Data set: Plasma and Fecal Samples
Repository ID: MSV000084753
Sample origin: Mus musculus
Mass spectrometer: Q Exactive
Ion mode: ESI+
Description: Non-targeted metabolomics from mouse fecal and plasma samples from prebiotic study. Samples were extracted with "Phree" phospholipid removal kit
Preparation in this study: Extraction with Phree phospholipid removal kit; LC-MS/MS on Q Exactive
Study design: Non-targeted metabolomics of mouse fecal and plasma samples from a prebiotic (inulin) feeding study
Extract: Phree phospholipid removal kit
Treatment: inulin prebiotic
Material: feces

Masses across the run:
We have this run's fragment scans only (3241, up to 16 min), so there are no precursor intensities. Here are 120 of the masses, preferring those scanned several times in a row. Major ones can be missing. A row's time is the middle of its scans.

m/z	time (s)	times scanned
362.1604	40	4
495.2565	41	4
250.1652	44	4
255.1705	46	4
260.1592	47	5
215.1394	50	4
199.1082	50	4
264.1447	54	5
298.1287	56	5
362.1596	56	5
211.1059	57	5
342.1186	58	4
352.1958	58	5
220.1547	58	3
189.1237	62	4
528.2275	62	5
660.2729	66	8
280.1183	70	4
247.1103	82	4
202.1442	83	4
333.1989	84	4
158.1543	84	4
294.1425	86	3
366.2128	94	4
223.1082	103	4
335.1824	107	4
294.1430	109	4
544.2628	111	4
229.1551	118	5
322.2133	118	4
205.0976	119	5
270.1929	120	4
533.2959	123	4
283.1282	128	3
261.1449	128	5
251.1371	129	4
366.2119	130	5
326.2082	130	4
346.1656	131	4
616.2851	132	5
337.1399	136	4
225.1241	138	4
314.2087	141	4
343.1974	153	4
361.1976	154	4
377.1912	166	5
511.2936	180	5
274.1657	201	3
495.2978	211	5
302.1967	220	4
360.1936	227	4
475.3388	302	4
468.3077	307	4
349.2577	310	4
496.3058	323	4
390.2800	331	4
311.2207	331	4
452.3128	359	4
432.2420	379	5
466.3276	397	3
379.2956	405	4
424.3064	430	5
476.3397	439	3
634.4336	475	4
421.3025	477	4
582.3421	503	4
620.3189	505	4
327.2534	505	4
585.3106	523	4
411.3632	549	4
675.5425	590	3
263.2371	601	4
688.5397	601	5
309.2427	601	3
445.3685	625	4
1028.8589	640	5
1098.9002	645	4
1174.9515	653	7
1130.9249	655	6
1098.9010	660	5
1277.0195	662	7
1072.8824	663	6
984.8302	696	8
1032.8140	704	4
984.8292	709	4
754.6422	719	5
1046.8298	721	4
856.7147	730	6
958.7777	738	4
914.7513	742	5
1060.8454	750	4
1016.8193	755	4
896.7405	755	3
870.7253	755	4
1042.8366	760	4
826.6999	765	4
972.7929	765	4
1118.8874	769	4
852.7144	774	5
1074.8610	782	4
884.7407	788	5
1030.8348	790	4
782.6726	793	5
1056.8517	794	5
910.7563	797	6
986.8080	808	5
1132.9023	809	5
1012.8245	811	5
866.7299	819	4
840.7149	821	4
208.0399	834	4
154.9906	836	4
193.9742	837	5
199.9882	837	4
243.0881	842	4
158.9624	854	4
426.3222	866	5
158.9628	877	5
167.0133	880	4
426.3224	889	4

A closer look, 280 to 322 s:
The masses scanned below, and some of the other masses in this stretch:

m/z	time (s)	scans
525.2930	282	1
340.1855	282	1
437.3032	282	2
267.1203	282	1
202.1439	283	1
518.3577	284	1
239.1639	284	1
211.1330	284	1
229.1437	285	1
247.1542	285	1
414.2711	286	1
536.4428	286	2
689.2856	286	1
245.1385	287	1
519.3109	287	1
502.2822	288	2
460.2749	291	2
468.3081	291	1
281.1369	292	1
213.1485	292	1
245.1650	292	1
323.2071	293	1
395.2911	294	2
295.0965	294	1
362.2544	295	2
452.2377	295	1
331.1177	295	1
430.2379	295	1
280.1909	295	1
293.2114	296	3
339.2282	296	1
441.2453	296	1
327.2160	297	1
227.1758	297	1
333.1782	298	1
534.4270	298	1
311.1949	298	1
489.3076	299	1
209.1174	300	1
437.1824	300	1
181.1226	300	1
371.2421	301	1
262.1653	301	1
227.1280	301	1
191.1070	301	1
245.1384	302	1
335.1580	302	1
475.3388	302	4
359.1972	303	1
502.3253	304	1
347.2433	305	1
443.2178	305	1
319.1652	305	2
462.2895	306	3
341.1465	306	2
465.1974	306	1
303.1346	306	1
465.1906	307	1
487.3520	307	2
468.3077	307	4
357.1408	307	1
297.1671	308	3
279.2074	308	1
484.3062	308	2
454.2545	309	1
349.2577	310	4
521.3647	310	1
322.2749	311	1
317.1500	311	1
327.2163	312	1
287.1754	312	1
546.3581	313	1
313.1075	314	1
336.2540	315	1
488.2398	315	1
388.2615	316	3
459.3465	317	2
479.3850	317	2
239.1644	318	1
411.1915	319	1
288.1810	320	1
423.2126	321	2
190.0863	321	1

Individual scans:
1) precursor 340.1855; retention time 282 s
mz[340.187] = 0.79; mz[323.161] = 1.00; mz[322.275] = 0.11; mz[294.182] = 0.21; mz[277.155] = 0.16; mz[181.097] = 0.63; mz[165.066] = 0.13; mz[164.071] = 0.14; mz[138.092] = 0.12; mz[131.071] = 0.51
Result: Ion C16H26N3O5+, likely [M+H]+ of C16H25N3O5; structure open. Confidence 0.72.

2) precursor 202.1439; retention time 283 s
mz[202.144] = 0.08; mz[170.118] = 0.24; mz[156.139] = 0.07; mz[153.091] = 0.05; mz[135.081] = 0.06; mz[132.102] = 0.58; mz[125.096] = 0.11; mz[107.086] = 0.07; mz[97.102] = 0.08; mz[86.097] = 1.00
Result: The ion is C10H20NO3+. May be an in-source fragment. Confidence 1.00.

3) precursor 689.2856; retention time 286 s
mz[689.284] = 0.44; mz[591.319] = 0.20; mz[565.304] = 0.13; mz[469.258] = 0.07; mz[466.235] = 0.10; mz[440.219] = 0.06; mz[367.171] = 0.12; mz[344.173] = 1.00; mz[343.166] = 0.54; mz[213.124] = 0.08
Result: Candidate ion formulas, none certain: C33H45N4O10S+, score 0.15.

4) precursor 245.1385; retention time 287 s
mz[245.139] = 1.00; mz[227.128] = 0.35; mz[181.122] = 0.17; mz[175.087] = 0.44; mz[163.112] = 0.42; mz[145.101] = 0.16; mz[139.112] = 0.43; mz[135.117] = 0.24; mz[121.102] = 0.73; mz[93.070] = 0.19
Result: Ion C12H21O5+, likely [M+H]+ of C12H20O5; structure open. Confidence 0.92.
Candidates for C12H20O5 [M+H]+, with the chance of each: Pandangolide 1a, CC1CCCCCC(O)C(=O)C(O)CC(=O)O1 0.05; 6-[5-(carboxymethyl)oxolan-2-yl]hexanoic acid, O=C(O)CCCCCC1CCC(CC(=O)O)O1 0.05; O=C(O)CCCCCCCC1OC(=O)CC1O 0.03; other 0.87

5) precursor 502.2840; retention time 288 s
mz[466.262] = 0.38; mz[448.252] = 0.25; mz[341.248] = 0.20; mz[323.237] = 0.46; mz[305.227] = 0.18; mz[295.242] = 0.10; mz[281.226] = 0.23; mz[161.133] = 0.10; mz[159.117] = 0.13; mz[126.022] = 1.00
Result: Ion C25H44NO7S+, likely [M+H]+ of C25H43NO7S; structure open. Confidence 0.96.
Candidates for C25H43NO7S [M+H]+, with the chance of each: CC(CC(=O)NCCS(=O)(=O)O)C1CCC2C3C(O)C(O)C4CC(O)CCC4(C)C3CCC12C (in silico) 0.13; CC(CC(=O)NCCS(=O)(=O)O)C1CCC2C3C(O)CC4CC(O)CCC4(C)C3CC(O)C12C 0.06; CC12CCC(O)CC1CC(O)C1C2CCC2(C)C(C(CO)CC(=O)NCCS(=O)(=O)O)CCC12 (in silico) 0.03; other 0.78

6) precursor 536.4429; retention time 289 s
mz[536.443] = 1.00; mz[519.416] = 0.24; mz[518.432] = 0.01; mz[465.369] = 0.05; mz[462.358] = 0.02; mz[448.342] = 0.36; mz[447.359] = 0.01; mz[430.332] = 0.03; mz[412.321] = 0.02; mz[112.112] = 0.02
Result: The ion is C31H58N3O4+. Confidence 1.00. Likely class: Steroids and steroid derivatives.

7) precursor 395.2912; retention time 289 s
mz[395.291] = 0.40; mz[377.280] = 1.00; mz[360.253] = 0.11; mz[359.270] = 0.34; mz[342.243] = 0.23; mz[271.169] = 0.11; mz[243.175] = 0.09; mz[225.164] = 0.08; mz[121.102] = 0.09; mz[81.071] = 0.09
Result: Ion C22H39N2O4+, likely [M+H]+ of C22H38N2O4; structure open. Confidence 0.92.

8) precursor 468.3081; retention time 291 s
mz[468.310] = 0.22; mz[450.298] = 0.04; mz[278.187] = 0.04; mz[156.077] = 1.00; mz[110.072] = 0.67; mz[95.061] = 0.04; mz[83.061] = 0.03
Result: Ion C24H42N3O6+, likely [M+H]+ of C24H41N3O6; structure open. Confidence 0.97.

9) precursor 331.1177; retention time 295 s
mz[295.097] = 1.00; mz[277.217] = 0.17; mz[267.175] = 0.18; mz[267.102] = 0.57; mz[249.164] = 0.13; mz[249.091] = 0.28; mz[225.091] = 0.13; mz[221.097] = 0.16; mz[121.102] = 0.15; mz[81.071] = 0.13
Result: Neutral losses: 2 H2O to 295.097, CH2O2 + H2O to 267.102. Ion C18H19O6+, likely [M+H]+ of C18H18O6; structure open. A better scan would help confirm this. Confidence 0.88.

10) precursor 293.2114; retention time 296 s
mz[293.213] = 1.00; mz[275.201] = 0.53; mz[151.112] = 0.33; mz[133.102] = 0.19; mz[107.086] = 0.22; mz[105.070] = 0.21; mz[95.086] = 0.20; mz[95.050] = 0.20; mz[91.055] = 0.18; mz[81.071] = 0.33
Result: Formula only (level 4): ion C18H29O3+; adduct uncertain.

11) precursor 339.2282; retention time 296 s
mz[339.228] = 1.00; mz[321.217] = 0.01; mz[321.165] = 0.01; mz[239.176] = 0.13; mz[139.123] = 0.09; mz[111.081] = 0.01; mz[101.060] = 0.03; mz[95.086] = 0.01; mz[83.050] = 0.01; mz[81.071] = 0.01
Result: Level 4: C18H30N2O4 | [M+H]+.

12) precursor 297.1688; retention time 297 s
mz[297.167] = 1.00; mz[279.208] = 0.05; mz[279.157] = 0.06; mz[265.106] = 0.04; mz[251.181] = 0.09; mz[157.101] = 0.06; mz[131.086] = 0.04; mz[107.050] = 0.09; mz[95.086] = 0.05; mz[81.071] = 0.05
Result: Neutral losses: H2O to 279.157. Small ions: 157.101 C12H13+, 131.086 C10H11+, 107.050 C7H7O+, 95.086 C7H11+, 81.071 C6H9+.

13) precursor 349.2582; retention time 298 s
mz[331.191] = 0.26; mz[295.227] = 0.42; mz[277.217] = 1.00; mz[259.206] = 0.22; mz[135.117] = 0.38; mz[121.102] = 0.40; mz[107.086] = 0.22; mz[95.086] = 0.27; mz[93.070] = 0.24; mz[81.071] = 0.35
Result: Neutral losses: 3 H2O to 295.227. Ion C18H37O6+, likely [M+H]+ of C18H36O6; structure open. A better scan would help confirm this. Confidence 0.83.
Candidates for C18H36O6 [M+H]+, with the chance of each: 9,10,12,13-Tetrahydroxyoctadecanoic acid, CCCCCC(O)C(O)CC(O)C(O)CCCCCCCC(=O)O 0.15; O=C(O)CCCCCCCC(O)CCC(O)C(O)CCCCCO (in silico) 0.04; other 0.81

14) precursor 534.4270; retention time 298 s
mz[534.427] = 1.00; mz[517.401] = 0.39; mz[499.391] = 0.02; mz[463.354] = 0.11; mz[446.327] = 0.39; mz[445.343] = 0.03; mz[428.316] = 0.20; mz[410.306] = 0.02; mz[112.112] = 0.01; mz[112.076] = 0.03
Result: The ion is C31H56N3O4+. Confidence 0.99.

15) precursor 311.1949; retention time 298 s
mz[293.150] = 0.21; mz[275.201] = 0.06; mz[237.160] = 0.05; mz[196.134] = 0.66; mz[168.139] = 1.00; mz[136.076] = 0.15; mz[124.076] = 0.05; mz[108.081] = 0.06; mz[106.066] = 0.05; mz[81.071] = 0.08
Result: Small ions: 136.076 C8H10NO+, 108.081 C7H10N+, 106.066 C7H8N+, 81.071 C6H9+.

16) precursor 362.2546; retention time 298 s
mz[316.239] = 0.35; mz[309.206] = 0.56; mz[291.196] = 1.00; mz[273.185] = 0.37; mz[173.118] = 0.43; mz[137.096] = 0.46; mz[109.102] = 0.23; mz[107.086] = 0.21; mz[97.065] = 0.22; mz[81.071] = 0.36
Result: Ion C18H36NO6+, likely [M+NH4]+ of C18H32O6; structure open. Confidence 0.97.
Candidates for C18H32O6 [M+NH4]+, with the chance of each: delta14-10-PhytoF, CCC(O)C=CC1OC(C(O)CCCCCCCC(=O)O)CC1O 0.13; delta14-9-PhytoF, CCC(O)C=CC(O)C1CC(O)C(CCCCCCCC(=O)O)O1 0.09; delta10-13-PhytoF, CCC1OC(C(O)C=CC(O)CCCCCCCC(=O)O)CC1O 0.04; FA 18:2+4O, CCC(O)C1CC(O)C(C=CC(O)CCCCCCCC(=O)O)O1 0.04; other 0.70

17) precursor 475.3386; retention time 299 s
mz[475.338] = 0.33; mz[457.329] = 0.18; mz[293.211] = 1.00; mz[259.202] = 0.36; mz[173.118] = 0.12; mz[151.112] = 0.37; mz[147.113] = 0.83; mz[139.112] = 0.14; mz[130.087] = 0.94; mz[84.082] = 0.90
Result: Neutral losses: H2O to 457.329. Best ion formula, uncertain: C24H47N2O7+. Confidence 0.59.

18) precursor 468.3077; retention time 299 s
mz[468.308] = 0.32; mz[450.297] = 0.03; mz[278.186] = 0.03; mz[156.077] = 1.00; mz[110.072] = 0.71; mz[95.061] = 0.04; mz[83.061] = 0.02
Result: Ion C24H42N3O6+, likely [M+H]+ of C24H41N3O6; structure open. Confidence 0.97.

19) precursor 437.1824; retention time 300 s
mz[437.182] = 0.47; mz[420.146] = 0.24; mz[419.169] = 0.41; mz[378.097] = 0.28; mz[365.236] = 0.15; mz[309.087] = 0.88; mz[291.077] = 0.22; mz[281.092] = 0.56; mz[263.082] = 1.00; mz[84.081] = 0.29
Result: Ion C23H25N4O5+, likely [M+H]+ of C23H24N4O5; structure open. Confidence 0.83.
Candidates for C23H24N4O5 [M+H]+, with the chance of each: NCCCCC(NC(=O)c1cc2c([nH]c3ccccc32)c(-c2ccc(CO)o2)n1)C(=O)O (in silico) 0.24; other 0.76

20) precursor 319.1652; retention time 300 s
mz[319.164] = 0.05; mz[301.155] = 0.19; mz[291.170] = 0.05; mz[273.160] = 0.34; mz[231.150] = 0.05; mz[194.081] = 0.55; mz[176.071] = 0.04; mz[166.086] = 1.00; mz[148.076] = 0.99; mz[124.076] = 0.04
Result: Ion C17H23N2O4+, likely [M+H]+ of C17H22N2O4; structure open. Confidence 0.95.

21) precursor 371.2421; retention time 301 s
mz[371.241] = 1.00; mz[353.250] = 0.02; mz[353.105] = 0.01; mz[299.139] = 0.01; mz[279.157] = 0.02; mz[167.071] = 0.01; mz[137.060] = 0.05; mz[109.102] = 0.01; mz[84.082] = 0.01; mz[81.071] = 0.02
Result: Small ions: 109.102 C8H13+, 84.082 C5H10N+, 81.071 C6H9+. Commonly read as 84.082 (lysine or pipecolate immonium), though other structures fit.

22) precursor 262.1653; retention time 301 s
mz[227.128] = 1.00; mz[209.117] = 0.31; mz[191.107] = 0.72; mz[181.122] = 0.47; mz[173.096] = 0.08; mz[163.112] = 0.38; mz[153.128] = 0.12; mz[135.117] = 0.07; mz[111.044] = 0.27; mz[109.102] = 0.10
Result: Ion C12H24NO5+, likely [M+NH4]+ of C12H20O5; structure open. Confidence 0.99.

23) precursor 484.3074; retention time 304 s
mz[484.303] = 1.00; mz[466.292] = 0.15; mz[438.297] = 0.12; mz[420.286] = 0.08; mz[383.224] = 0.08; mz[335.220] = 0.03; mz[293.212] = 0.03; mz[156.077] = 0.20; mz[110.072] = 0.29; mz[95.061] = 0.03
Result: Small ions: 156.077 C6H10N3O2+, 95.061 C5H7N2+.

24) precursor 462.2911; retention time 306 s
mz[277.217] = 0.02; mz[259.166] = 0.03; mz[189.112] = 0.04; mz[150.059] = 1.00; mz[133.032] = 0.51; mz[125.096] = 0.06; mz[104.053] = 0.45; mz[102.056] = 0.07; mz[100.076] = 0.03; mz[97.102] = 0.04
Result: Best ion formula, uncertain: C23H44NO6S+. Confidence 0.72.

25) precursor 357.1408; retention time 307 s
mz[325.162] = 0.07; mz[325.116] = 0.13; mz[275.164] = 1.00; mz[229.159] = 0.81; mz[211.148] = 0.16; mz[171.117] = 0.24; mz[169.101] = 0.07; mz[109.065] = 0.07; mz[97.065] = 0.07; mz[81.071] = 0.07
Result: Neutral losses: CH4O to 325.116. Best ion formula, uncertain: C17H22N2NaO5+. This ion alone may not settle the call. Confidence 0.69.

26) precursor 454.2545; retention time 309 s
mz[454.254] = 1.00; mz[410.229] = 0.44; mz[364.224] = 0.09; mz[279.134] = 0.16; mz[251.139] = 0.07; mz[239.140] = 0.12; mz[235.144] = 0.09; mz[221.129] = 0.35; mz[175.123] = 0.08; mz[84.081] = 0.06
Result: Small ions: 84.081 C5H10N+. Candidate ion formulas, none certain: C22H36N3O7+, score 0.65. If right, neutral C22H35N3O7, [M+H]+.

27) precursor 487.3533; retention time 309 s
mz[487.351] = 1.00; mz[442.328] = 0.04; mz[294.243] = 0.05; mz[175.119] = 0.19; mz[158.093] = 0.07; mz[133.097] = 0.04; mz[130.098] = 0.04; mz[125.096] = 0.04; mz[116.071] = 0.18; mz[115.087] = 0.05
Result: Small ions: 158.093 C6H12N3O2+, 133.097 C5H13N2O2+, 125.096 C8H13O+, 116.071 C5H10NO2+, 115.087 C5H11N2O+.

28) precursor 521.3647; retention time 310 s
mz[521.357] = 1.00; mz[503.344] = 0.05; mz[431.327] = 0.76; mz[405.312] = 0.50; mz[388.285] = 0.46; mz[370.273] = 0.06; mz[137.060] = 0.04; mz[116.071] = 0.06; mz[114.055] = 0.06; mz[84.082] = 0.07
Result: Small ions: 116.071 C5H10NO2+, 114.055 C5H8NO2+, 84.082 C5H10N+.

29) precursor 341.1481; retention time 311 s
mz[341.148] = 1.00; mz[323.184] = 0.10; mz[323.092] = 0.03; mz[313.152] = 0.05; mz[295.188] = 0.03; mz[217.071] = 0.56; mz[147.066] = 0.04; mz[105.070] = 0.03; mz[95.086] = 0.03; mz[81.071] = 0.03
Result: Comes out with scan 20, and the two masses fit one molecule, C17H22N2O4, as [M+H]+ there and [M+Na]+ here. That would make the ion C17H22N2NaO4+.

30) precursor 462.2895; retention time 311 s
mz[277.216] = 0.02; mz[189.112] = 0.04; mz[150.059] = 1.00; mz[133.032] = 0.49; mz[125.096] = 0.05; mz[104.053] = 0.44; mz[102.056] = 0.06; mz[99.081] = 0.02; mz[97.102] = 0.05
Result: Best ion formula, uncertain: C23H44NO6S+. Confidence 0.72.

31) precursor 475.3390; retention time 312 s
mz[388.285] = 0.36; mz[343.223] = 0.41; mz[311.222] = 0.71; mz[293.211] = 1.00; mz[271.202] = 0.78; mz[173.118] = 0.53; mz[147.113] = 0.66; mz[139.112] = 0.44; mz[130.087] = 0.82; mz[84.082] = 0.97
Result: Small ions: 147.113 C6H15N2O2+, 139.112 C9H15O+, 130.087 C6H12NO2+, 84.082 C5H10N+. Commonly read as 84.082 (lysine or pipecolate immonium), though other structures fit. Candidate ion formulas, none certain: C24H47N2O7+, score 0.22.

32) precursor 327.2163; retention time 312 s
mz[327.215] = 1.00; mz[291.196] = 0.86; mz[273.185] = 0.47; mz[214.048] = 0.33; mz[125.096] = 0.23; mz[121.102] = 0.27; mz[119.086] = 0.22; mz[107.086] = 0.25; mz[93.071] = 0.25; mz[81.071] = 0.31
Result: Neutral losses: 2 H2O to 291.196, 3 H2O to 273.185. Small ions: 125.096 C8H13O+, 121.102 C9H13+, 107.086 C8H11+, 93.071 C7H9+, 81.071 C6H9+.

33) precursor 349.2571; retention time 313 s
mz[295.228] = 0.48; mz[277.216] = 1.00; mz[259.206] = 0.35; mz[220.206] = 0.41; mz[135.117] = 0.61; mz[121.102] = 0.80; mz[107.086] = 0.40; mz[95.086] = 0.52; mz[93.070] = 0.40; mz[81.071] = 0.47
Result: Small ions: 135.117 C10H15+, 121.102 C9H13+, 95.086 C7H11+, 93.070 C7H9+, 81.071 C6H9+.

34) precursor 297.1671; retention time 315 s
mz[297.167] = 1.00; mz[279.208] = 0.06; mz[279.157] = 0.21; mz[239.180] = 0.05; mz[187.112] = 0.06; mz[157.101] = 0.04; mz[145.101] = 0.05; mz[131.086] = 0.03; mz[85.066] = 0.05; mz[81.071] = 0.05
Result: Neutral losses: H2O to 279.157. Best ion formula, uncertain: C14H26NaO5+. Confidence 0.66.

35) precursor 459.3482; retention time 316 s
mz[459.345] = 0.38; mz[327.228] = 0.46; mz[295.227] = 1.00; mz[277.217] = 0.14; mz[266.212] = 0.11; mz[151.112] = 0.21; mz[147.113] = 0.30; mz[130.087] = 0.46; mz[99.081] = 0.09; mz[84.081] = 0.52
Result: Small ions: 151.112 C10H15O+, 147.113 C6H15N2O2+, 130.087 C6H12NO2+, 99.081 C6H11O+, 84.081 C5H10N+. Commonly read as 84.081 (lysine or pipecolate immonium), though other structures fit.

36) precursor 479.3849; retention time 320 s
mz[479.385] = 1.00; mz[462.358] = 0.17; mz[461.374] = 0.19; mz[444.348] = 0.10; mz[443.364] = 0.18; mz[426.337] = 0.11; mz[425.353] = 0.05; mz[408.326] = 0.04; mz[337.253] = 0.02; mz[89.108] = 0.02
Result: Ion C28H51N2O4+, likely [M+H]+ of C28H50N2O4; structure open. Confidence 0.96.
Candidates for C28H50N2O4 [M+H]+, with the chance of each: CC(CCC(=O)NCCCCN)C1CCC2C3C(O)C(O)C4CC(O)CCC4(C)C3CCC12C (in silico) 0.18; other 0.82

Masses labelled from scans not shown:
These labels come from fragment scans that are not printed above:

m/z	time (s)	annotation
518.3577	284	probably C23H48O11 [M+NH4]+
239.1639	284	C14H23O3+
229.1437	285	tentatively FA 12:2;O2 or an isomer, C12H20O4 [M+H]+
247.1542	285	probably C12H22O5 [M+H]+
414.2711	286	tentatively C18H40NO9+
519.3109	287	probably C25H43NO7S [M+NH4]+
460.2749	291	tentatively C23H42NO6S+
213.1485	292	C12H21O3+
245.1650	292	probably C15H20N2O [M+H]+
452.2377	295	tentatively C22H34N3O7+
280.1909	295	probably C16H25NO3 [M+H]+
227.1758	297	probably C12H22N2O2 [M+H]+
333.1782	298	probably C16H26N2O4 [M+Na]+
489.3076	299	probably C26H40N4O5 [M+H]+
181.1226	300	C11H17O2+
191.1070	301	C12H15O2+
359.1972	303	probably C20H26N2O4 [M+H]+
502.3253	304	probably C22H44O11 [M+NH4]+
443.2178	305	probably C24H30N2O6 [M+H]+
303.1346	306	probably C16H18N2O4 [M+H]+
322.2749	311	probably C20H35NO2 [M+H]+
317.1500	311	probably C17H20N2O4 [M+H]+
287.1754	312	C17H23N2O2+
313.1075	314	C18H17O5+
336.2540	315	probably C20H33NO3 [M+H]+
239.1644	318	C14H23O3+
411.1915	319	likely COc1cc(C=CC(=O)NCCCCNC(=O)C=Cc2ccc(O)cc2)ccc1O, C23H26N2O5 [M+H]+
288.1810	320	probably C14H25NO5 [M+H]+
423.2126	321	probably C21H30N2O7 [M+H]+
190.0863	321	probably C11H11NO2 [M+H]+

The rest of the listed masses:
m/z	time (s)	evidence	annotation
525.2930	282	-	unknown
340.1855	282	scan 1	probably C16H25N3O5 [M+H]+
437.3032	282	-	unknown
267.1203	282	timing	probably [M+Na]+ of the molecule that gives 245.1385 (C12H20O5)
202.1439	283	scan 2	C10H20NO3+
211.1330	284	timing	probably [M+H-H2O]+ of the molecule that gives 229.1437 (tentatively FA 12:2;O2 or an isomer)
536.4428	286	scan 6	C31H58N3O4+
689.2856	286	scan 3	unknown
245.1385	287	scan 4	probably C12H20O5 [M+H]+
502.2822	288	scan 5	probably C25H43NO7S [M+H]+
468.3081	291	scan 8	probably C24H41N3O6 [M+H]+
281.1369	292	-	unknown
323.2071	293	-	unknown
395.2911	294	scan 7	probably C22H38N2O4 [M+H]+
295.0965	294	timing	probably [M+H-2H2O]+ of the molecule that gives 331.1177 (C18H18O6)
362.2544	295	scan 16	probably C18H32O6 [M+NH4]+
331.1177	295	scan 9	probably C18H18O6 [M+H]+
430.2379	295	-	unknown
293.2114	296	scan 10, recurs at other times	C18H29O3+ (perhaps background, or a peak's tail)
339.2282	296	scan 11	probably C18H30N2O4 [M+H]+
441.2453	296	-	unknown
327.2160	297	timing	probably [M+H-H2O]+ of the molecule that gives 362.2544 (C18H32O6)
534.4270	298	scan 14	C31H56N3O4+
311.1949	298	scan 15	unknown
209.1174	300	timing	probably [M+H-2H2O]+ of the molecule that gives 262.1653 (C12H20O5)
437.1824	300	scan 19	probably C23H24N4O5 [M+H]+
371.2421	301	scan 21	unknown
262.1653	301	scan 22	probably C12H20O5 [M+NH4]+
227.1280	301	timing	probably [M+H-H2O]+ of the molecule that gives 262.1653 (C12H20O5)
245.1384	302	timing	probably [M+H]+ of the molecule that gives 262.1653 (C12H20O5)
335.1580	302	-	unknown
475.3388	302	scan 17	tentatively C24H47N2O7+
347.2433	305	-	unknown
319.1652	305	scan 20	probably C17H22N2O4 [M+H]+
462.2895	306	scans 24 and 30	tentatively C23H44NO6S+
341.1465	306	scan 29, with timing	probably [M+Na]+ of the molecule that gives 319.1652 (C17H22N2O4)
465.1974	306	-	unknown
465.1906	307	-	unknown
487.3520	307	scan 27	unknown
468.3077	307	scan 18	probably C24H41N3O6 [M+H]+
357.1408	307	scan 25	tentatively C17H22N2NaO5+
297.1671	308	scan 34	tentatively C14H26NaO5+
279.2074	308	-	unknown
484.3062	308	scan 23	unknown
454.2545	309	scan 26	unknown
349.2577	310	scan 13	probably C18H36O6 [M+H]+
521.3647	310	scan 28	unknown
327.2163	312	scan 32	unknown
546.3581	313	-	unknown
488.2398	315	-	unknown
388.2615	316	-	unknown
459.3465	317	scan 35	unknown
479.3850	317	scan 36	probably C28H50N2O4 [M+H]+

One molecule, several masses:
- At 285 s, 2 masses probably come from one molecule, tentatively FA 12:2;O2 or an isomer (C12H20O4): 229.1437 [M+H]+ and 211.1330 [M+H-H2O]+.
- At 287 s, 2 masses probably come from one molecule, C12H20O5: 245.1385 [M+H]+ and 267.1203 [M+Na]+.
- At 295 s, 2 masses probably come from one molecule, C18H32O6: 362.2544 [M+NH4]+ and 327.2160 [M+H-H2O]+.
- At 295 s, 2 masses probably come from one molecule, C18H18O6: 331.1177 [M+H]+ and 295.0965 [M+H-2H2O]+.
- At 301 s, 4 masses probably come from one molecule, C12H20O5: 262.1653 [M+NH4]+, 245.1384 [M+H]+, 227.1280 [M+H-H2O]+ and 209.1174 [M+H-2H2O]+.
- At 305 s, 2 masses probably come from one molecule, C17H22N2O4: 319.1652 [M+H]+ and 341.1465 [M+Na]+.